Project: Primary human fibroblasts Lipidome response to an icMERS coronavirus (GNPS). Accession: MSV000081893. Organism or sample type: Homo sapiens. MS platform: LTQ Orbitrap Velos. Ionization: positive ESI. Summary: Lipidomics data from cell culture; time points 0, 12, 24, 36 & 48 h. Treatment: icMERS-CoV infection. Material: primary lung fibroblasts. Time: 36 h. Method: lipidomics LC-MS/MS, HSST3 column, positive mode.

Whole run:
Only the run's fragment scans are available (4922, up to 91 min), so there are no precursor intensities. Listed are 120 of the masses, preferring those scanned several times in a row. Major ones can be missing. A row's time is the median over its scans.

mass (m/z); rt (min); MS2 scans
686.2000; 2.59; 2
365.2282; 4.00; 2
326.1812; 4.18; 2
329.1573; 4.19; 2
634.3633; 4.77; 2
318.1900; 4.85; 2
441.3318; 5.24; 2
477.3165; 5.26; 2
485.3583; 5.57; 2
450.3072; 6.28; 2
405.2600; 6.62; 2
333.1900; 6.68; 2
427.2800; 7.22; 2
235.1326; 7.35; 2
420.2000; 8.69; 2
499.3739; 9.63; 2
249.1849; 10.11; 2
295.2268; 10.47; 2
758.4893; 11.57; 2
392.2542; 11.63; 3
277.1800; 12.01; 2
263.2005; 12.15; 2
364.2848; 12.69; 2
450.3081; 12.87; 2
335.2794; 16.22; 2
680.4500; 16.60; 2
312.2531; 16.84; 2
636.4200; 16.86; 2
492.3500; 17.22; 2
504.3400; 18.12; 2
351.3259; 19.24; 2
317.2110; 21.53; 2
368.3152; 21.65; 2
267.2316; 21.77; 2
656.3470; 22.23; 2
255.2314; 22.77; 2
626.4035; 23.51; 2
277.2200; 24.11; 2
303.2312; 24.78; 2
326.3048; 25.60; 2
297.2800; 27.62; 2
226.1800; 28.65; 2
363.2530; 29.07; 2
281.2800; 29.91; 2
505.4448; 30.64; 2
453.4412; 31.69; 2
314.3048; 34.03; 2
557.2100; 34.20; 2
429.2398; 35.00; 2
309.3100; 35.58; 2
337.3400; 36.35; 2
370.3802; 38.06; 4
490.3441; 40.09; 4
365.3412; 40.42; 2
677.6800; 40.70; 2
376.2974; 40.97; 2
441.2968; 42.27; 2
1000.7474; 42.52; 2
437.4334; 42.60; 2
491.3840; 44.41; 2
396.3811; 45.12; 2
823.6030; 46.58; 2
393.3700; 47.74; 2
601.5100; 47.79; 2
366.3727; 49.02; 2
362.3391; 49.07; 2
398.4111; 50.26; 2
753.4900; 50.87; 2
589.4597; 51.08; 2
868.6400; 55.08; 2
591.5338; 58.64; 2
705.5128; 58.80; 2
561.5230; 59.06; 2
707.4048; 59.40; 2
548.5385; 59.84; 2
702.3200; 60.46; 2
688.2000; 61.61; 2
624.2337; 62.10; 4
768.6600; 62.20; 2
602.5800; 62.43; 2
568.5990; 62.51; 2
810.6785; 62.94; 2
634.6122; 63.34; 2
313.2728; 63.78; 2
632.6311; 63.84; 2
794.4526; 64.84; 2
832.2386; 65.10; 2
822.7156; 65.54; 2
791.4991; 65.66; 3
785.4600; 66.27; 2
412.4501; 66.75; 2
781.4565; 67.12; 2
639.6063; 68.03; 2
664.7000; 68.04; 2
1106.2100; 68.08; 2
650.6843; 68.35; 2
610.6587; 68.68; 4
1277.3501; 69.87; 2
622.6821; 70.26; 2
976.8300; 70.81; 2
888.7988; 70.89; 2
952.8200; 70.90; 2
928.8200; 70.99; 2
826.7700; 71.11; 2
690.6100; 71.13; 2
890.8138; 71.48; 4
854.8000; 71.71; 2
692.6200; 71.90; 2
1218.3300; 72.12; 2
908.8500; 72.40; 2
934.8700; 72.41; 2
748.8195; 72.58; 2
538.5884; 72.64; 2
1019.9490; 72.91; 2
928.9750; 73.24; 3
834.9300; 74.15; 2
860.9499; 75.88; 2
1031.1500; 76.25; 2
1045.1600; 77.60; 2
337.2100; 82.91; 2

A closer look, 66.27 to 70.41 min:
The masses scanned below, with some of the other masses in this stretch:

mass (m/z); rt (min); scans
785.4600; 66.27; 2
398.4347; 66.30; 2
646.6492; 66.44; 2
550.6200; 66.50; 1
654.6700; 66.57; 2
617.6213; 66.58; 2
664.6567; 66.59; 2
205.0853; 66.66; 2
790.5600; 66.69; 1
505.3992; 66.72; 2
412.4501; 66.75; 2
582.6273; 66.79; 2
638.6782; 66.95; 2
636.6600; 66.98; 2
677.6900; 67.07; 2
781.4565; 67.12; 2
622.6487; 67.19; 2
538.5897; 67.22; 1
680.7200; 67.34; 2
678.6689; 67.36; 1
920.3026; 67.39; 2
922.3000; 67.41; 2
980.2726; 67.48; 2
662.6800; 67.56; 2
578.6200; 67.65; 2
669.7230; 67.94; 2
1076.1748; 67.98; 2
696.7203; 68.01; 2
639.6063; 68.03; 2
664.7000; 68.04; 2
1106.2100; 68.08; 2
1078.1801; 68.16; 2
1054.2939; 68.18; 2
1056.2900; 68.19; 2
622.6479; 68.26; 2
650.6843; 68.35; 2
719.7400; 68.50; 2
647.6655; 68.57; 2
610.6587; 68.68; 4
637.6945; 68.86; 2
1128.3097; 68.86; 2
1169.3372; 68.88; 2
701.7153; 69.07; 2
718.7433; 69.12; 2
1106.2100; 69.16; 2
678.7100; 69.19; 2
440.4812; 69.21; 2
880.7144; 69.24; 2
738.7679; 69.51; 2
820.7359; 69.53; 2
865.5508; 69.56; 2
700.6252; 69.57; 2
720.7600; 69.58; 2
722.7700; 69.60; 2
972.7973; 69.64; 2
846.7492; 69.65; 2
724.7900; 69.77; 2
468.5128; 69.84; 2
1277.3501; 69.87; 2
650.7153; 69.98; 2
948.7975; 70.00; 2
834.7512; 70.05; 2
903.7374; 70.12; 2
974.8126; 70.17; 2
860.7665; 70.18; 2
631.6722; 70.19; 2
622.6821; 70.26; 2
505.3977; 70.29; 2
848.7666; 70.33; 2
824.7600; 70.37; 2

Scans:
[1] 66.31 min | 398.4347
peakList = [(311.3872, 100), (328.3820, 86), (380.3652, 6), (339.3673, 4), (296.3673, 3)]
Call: Best ion formula, uncertain: C26H56NO+. This scan alone may not settle the call. Much of the strong signal is not assigned to this ion.

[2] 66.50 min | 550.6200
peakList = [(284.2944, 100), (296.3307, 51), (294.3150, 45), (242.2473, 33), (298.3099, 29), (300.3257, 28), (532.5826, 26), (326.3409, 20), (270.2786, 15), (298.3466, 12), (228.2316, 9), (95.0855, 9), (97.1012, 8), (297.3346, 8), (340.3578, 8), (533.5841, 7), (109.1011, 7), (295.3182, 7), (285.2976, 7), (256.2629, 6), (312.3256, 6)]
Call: Low-mass fragments fit 109.1011 C8H13+, 97.1012 C7H13+, 95.0855 C7H11+. No confident formula. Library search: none.

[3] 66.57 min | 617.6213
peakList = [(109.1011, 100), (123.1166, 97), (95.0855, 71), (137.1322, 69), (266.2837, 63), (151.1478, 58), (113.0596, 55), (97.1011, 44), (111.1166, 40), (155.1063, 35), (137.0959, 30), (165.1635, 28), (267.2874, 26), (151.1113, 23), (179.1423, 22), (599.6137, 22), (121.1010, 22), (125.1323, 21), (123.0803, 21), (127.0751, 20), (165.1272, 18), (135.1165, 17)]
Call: Mass differences fit H2O to 599.6137. Formula candidates: C42H81O2+, score 0.88. Assuming C42H81O2+: assigned ions: 599.6137 C42H79O+, 179.1423 C12H19O+, 165.1635 C12H21+, 165.1272 C11H17O+, 155.1063 C9H15O2+, 151.1478 C11H19+, 151.1113 C10H15O+, 137.1322 C10H17+, 137.0959 C9H13O+, 135.1165 C10H15+, 127.0751 C7H11O2+, 125.1323 C9H17+, 123.1166 C9H15+, 123.0803 C8H11O+, 121.1010 C9H13+, 113.0596 C6H9O2+, 111.1166 C8H15+, 109.1011 C8H13+, 97.1011 C7H13+, 95.0855 C7H11+. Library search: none.

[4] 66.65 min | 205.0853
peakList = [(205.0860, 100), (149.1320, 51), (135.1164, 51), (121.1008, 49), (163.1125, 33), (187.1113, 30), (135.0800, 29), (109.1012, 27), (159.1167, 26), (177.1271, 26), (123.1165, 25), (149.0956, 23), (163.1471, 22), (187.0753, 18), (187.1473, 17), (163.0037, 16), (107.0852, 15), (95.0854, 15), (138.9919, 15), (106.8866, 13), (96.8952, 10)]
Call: Composition C12H13O3+; not identified further. This scan alone may not settle the call.

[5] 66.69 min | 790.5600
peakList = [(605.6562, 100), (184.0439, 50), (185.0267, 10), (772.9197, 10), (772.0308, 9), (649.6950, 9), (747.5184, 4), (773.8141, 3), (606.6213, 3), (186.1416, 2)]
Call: Best ion formula, uncertain: C42H81NO10P+. This scan alone may not settle the call. Much of the strong signal is not assigned to this ion.

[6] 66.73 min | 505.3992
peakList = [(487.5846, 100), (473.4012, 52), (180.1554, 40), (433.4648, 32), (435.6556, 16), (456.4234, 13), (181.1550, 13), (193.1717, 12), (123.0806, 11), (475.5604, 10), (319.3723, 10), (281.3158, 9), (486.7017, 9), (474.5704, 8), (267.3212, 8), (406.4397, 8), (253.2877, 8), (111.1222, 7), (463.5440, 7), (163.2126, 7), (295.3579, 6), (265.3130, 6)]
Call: Best ion formula, uncertain: C30H53N2O4+. This scan alone may not settle the call.

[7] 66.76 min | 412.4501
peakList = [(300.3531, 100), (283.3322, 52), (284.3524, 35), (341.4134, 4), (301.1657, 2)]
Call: Composition C27H58NO+; not identified further. This scan alone may not settle the call. Much of the strong signal is not assigned to this ion.

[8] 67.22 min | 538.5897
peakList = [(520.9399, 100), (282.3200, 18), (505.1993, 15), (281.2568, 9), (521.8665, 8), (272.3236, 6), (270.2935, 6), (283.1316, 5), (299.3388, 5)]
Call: Composition C36H76NO+; not identified further. This scan alone may not settle the call.

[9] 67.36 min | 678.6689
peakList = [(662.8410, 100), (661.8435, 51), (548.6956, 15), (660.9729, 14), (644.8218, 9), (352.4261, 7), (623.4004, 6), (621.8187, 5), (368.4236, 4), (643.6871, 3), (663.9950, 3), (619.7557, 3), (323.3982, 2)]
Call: Likely inorganic or metal-containing ion. This scan alone may not settle the call.

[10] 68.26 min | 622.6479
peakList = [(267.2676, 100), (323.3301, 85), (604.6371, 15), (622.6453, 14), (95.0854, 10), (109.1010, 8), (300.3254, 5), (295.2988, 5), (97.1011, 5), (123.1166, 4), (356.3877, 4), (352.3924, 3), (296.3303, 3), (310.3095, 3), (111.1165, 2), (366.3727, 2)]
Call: Best ion formula, uncertain: C41H84NO2+.
Peaks:
- 622.6453 C41H84NO2+ (precursor)
- 604.6371 C41H82NO+ loss of H2O
- 356.3877 C23H50NO+
- 323.3301 C22H43O+
- 300.3254 C19H42NO+
- 295.2988 C20H39O+
- 267.2676 C18H35O+
- 123.1166 C9H15+
- 109.1010 C8H13+
- 97.1011 C7H13+
- 95.0854 C7H11+

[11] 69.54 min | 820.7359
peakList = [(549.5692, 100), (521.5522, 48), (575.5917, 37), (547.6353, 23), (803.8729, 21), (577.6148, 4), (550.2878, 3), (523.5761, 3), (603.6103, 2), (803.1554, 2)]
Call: Composition C51H98NO6+; not identified further. This scan alone may not settle the call.

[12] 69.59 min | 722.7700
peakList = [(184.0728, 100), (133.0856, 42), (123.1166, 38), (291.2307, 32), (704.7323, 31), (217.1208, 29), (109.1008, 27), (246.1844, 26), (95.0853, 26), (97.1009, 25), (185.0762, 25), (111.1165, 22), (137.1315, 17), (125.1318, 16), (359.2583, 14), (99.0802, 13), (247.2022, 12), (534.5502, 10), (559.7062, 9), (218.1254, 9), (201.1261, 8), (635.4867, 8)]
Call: Low-mass fragments fit 125.1318 C9H17+, 123.1166 C9H15+, 111.1165 C8H15+, 109.1008 C8H13+, 97.1009 C7H13+, 95.0853 C7H11+. No confident formula. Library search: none.

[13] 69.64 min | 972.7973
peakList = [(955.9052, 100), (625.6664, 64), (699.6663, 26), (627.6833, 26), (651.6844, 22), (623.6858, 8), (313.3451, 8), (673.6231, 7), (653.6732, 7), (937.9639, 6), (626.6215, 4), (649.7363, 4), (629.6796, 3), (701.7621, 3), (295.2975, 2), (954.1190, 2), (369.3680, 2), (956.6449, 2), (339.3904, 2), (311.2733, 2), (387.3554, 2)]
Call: Best ion formula, uncertain: C63H106NO6+.
Peaks:
- 699.6663 C47H87O3+
- 673.6231 C48H81O+
- 651.6844 C47H87+
- 627.6833 C45H87+
- 626.6215 C43H80NO+
- 625.6664 C45H85+
- 313.3451 C21H45O+

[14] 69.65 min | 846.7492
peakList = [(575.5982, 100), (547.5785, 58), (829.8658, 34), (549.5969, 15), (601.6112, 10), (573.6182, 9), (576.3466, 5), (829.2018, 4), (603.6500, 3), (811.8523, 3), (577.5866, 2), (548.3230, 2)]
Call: Composition C53H100NO6+; not identified further. Class: Glycerolipids. This scan alone may not settle the call.
Peaks:
- 549.5969 C38H77O+
- 547.5785 C38H75O+

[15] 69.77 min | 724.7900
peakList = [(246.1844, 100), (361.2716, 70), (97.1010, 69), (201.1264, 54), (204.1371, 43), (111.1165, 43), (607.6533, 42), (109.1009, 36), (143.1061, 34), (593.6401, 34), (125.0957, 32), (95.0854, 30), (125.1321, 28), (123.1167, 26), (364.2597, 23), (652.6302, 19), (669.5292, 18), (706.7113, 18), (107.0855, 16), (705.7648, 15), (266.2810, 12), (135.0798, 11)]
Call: Low-mass fragments fit 125.1321 C9H17+, 123.1167 C9H15+, 111.1165 C8H15+, 109.1009 C8H13+, 107.0855 C8H11+, 97.1010 C7H13+, 95.0854 C7H11+. No confident formula. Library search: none.

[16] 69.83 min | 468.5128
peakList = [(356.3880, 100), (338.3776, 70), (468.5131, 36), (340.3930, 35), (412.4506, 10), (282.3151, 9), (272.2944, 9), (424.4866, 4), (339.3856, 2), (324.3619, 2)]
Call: Ion C31H66NO+, likely [M]+ of C31H66NO; structure open.
Peaks:
- 468.5131 C31H66NO+ (precursor)
- 412.4506 C27H58NO+ loss of C4H8
- 356.3880 C23H50NO+ loss of C8H16
- 340.3930 C23H50N+ loss of C8H16O
- 338.3776 C23H48N+ loss of C8H18O
- 282.3151 C19H40N+ loss of C12H26O
- 272.2944 C17H38NO+ loss of C14H28

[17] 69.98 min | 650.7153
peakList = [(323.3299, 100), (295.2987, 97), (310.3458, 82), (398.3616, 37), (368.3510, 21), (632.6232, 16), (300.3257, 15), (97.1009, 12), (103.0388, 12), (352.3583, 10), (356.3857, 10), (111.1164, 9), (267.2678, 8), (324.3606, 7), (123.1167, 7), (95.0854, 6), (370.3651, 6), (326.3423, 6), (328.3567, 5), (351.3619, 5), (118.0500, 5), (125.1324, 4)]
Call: Low-mass fragments fit 123.1167 C9H15+, 111.1164 C8H15+, 103.0388 C4H7O3+, 97.1009 C7H13+, 95.0854 C7H11+. Formula candidates: C44H92NO+, score 0.16. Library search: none.

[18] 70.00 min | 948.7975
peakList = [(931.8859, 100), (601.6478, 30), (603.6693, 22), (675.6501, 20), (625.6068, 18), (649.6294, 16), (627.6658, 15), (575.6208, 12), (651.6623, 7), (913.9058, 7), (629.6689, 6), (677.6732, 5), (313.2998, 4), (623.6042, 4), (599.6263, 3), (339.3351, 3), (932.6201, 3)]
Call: Best ion formula, uncertain: C61H106NO6+.
Peaks:
- 651.6623 C43H87O3+
- 649.6294 C46H81O+
- 625.6068 C40H81O4+

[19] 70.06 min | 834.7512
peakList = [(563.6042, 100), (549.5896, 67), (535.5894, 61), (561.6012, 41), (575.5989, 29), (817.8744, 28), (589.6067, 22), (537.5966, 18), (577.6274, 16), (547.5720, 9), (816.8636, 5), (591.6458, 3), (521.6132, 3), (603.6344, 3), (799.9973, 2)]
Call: Composition C52H100NO6+; not identified further. This scan alone may not settle the call.

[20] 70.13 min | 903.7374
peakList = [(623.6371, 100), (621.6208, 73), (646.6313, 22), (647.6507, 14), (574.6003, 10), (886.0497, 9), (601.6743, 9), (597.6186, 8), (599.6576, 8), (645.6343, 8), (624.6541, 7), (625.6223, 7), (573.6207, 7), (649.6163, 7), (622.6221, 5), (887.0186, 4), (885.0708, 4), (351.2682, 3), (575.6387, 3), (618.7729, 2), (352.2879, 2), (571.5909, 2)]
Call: Ion C57H100NaO6+, likely [M+Na]+ of C57H100O6; structure open. Class: Glycerolipids. This scan alone may not settle the call.
Peaks:
- 649.6163 C42H81O4+
- 623.6371 C41H83O3+
- 621.6208 C41H81O3+
- 597.6186 C39H81O3+

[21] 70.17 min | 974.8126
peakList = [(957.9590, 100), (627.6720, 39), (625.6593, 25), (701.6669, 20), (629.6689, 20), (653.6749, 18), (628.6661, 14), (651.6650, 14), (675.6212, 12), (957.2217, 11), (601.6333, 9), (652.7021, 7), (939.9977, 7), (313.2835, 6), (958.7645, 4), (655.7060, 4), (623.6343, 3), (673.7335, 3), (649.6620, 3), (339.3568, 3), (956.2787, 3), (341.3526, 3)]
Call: Best ion formula, uncertain: C63H108NO6+. This scan alone may not settle the call.

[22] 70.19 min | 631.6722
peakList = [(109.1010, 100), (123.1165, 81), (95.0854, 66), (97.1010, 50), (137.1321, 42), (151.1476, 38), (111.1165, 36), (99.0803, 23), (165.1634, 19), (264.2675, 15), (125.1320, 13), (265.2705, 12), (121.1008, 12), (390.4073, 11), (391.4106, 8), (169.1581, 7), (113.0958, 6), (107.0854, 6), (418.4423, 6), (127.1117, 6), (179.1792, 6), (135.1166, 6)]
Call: Best ion formula, uncertain: C44H87O+.
Peaks:
- 179.1792 C13H23+
- 169.1581 C11H21O+
- 165.1634 C12H21+
- 151.1476 C11H19+
- 137.1321 C10H17+
- 135.1166 C10H15+
- 127.1117 C8H15O+
- 125.1320 C9H17+
- 123.1165 C9H15+
- 121.1008 C9H13+
- 113.0958 C7H13O+
- 111.1165 C8H15+
- 109.1010 C8H13+
- 107.0854 C8H11+
- 99.0803 C6H11O+
- 97.1010 C7H13+
- 95.0854 C7H11+

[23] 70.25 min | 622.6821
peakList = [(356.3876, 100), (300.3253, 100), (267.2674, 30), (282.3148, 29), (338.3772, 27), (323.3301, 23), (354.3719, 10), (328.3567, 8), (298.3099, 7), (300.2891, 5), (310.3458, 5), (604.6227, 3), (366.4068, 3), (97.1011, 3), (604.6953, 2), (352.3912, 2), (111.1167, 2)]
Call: Formula candidates: C42H88NO+, score 0.50. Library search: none.

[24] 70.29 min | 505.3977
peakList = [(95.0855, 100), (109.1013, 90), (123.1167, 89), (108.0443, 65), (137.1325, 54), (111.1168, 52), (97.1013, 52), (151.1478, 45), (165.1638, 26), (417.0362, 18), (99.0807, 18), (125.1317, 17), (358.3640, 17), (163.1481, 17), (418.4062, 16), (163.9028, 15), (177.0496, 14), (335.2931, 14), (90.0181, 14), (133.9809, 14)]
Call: Low-mass fragments fit 165.1638 C12H21+, 163.1481 C12H19+, 151.1478 C11H19+, 137.1325 C10H17+, 125.1317 C9H17+, 123.1167 C9H15+, 111.1168 C8H15+, 109.1013 C8H13+, 97.1013 C7H13+, 95.0855 C7H11+. Formula candidates: C30H53N2O4+, score 0.35. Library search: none.

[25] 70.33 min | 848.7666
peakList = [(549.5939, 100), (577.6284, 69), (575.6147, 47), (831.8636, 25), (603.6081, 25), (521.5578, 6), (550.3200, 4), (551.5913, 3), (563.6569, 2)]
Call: Ion C53H102NO6+, likely [M+NH4]+ of C53H98O6; structure open. Class: Glycerolipids. This scan alone may not settle the call.
Peaks:
- 603.6081 C41H79O2+
- 577.6284 C40H81O+
- 575.6147 C40H79O+
- 549.5939 C38H77O+

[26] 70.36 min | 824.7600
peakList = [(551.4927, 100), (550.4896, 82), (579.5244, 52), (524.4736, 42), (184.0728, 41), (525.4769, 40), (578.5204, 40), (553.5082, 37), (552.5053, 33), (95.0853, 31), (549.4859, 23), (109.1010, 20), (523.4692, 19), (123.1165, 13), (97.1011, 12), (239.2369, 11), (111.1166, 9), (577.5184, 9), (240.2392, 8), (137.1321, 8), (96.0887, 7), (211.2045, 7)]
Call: Low-mass fragments fit 137.1321 C10H17+, 123.1165 C9H15+, 111.1166 C8H15+, 109.1010 C8H13+, 97.1011 C7H13+, 95.0853 C7H11+. No confident formula. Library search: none.

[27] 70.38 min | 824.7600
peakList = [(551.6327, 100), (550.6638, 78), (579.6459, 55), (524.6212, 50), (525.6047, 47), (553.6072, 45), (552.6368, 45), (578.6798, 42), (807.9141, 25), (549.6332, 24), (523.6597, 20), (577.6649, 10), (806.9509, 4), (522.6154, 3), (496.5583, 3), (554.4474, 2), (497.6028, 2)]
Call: Best ion formula, uncertain: C51H100NO6+. The selected precursor is its M+2 isotope peak.

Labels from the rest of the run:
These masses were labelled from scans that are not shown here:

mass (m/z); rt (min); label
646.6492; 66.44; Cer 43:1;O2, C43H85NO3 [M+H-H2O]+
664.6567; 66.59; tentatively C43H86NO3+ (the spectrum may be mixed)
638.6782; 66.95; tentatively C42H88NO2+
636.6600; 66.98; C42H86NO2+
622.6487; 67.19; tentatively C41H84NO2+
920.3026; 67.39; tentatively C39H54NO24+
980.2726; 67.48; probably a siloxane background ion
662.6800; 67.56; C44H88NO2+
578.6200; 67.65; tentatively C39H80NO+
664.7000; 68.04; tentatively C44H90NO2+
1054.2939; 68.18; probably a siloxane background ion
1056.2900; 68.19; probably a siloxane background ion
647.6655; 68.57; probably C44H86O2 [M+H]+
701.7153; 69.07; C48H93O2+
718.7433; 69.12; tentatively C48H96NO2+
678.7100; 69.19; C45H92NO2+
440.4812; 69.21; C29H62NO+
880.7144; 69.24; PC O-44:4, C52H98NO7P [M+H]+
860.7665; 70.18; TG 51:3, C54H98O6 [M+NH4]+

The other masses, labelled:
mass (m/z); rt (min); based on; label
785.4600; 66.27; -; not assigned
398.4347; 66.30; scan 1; tentatively C26H56NO+ (the spectrum may be mixed)
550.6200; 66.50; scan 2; not assigned
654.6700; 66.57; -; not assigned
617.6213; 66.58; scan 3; not assigned
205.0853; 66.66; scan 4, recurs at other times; probably C12H13O3+ (perhaps background, or a peak's tail)
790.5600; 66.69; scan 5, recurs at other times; tentatively C42H81NO10P+ (the spectrum may be mixed) (perhaps background, or a peak's tail)
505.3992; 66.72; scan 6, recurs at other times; tentatively C30H53N2O4+ (perhaps background, or a peak's tail)
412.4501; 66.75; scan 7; probably C27H58NO+ (the spectrum may be mixed)
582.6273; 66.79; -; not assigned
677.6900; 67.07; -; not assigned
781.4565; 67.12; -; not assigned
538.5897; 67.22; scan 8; probably C36H76NO+
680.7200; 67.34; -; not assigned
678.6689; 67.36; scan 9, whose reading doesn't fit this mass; not assigned
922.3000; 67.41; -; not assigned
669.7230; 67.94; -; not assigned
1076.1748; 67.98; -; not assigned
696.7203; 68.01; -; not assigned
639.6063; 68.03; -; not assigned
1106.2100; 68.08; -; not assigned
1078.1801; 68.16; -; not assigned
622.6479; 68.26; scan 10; tentatively C41H84NO2+
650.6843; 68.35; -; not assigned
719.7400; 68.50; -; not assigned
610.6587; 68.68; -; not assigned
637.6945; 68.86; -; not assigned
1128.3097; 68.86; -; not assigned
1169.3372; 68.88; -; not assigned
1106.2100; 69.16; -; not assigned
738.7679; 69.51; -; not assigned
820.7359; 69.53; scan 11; probably C51H98NO6+
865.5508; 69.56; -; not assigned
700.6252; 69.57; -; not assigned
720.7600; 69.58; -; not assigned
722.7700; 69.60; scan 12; not assigned
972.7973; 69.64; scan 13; tentatively C63H106NO6+
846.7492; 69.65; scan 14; probably C53H100NO6+
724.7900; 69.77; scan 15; not assigned
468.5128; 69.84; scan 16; probably C31H66NO [M]+
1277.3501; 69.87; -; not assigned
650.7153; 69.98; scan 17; not assigned
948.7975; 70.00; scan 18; tentatively C61H106NO6+
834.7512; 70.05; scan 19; probably C52H100NO6+
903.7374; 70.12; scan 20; probably C57H100O6 [M+Na]+
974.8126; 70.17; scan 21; tentatively C63H108NO6+
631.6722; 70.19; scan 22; tentatively C44H87O+
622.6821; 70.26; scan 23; not assigned
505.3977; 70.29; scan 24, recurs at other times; not assigned (perhaps background, or a peak's tail)
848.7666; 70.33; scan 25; probably C53H98O6 [M+NH4]+
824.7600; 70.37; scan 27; perhaps an isotope peak of C51H100NO6+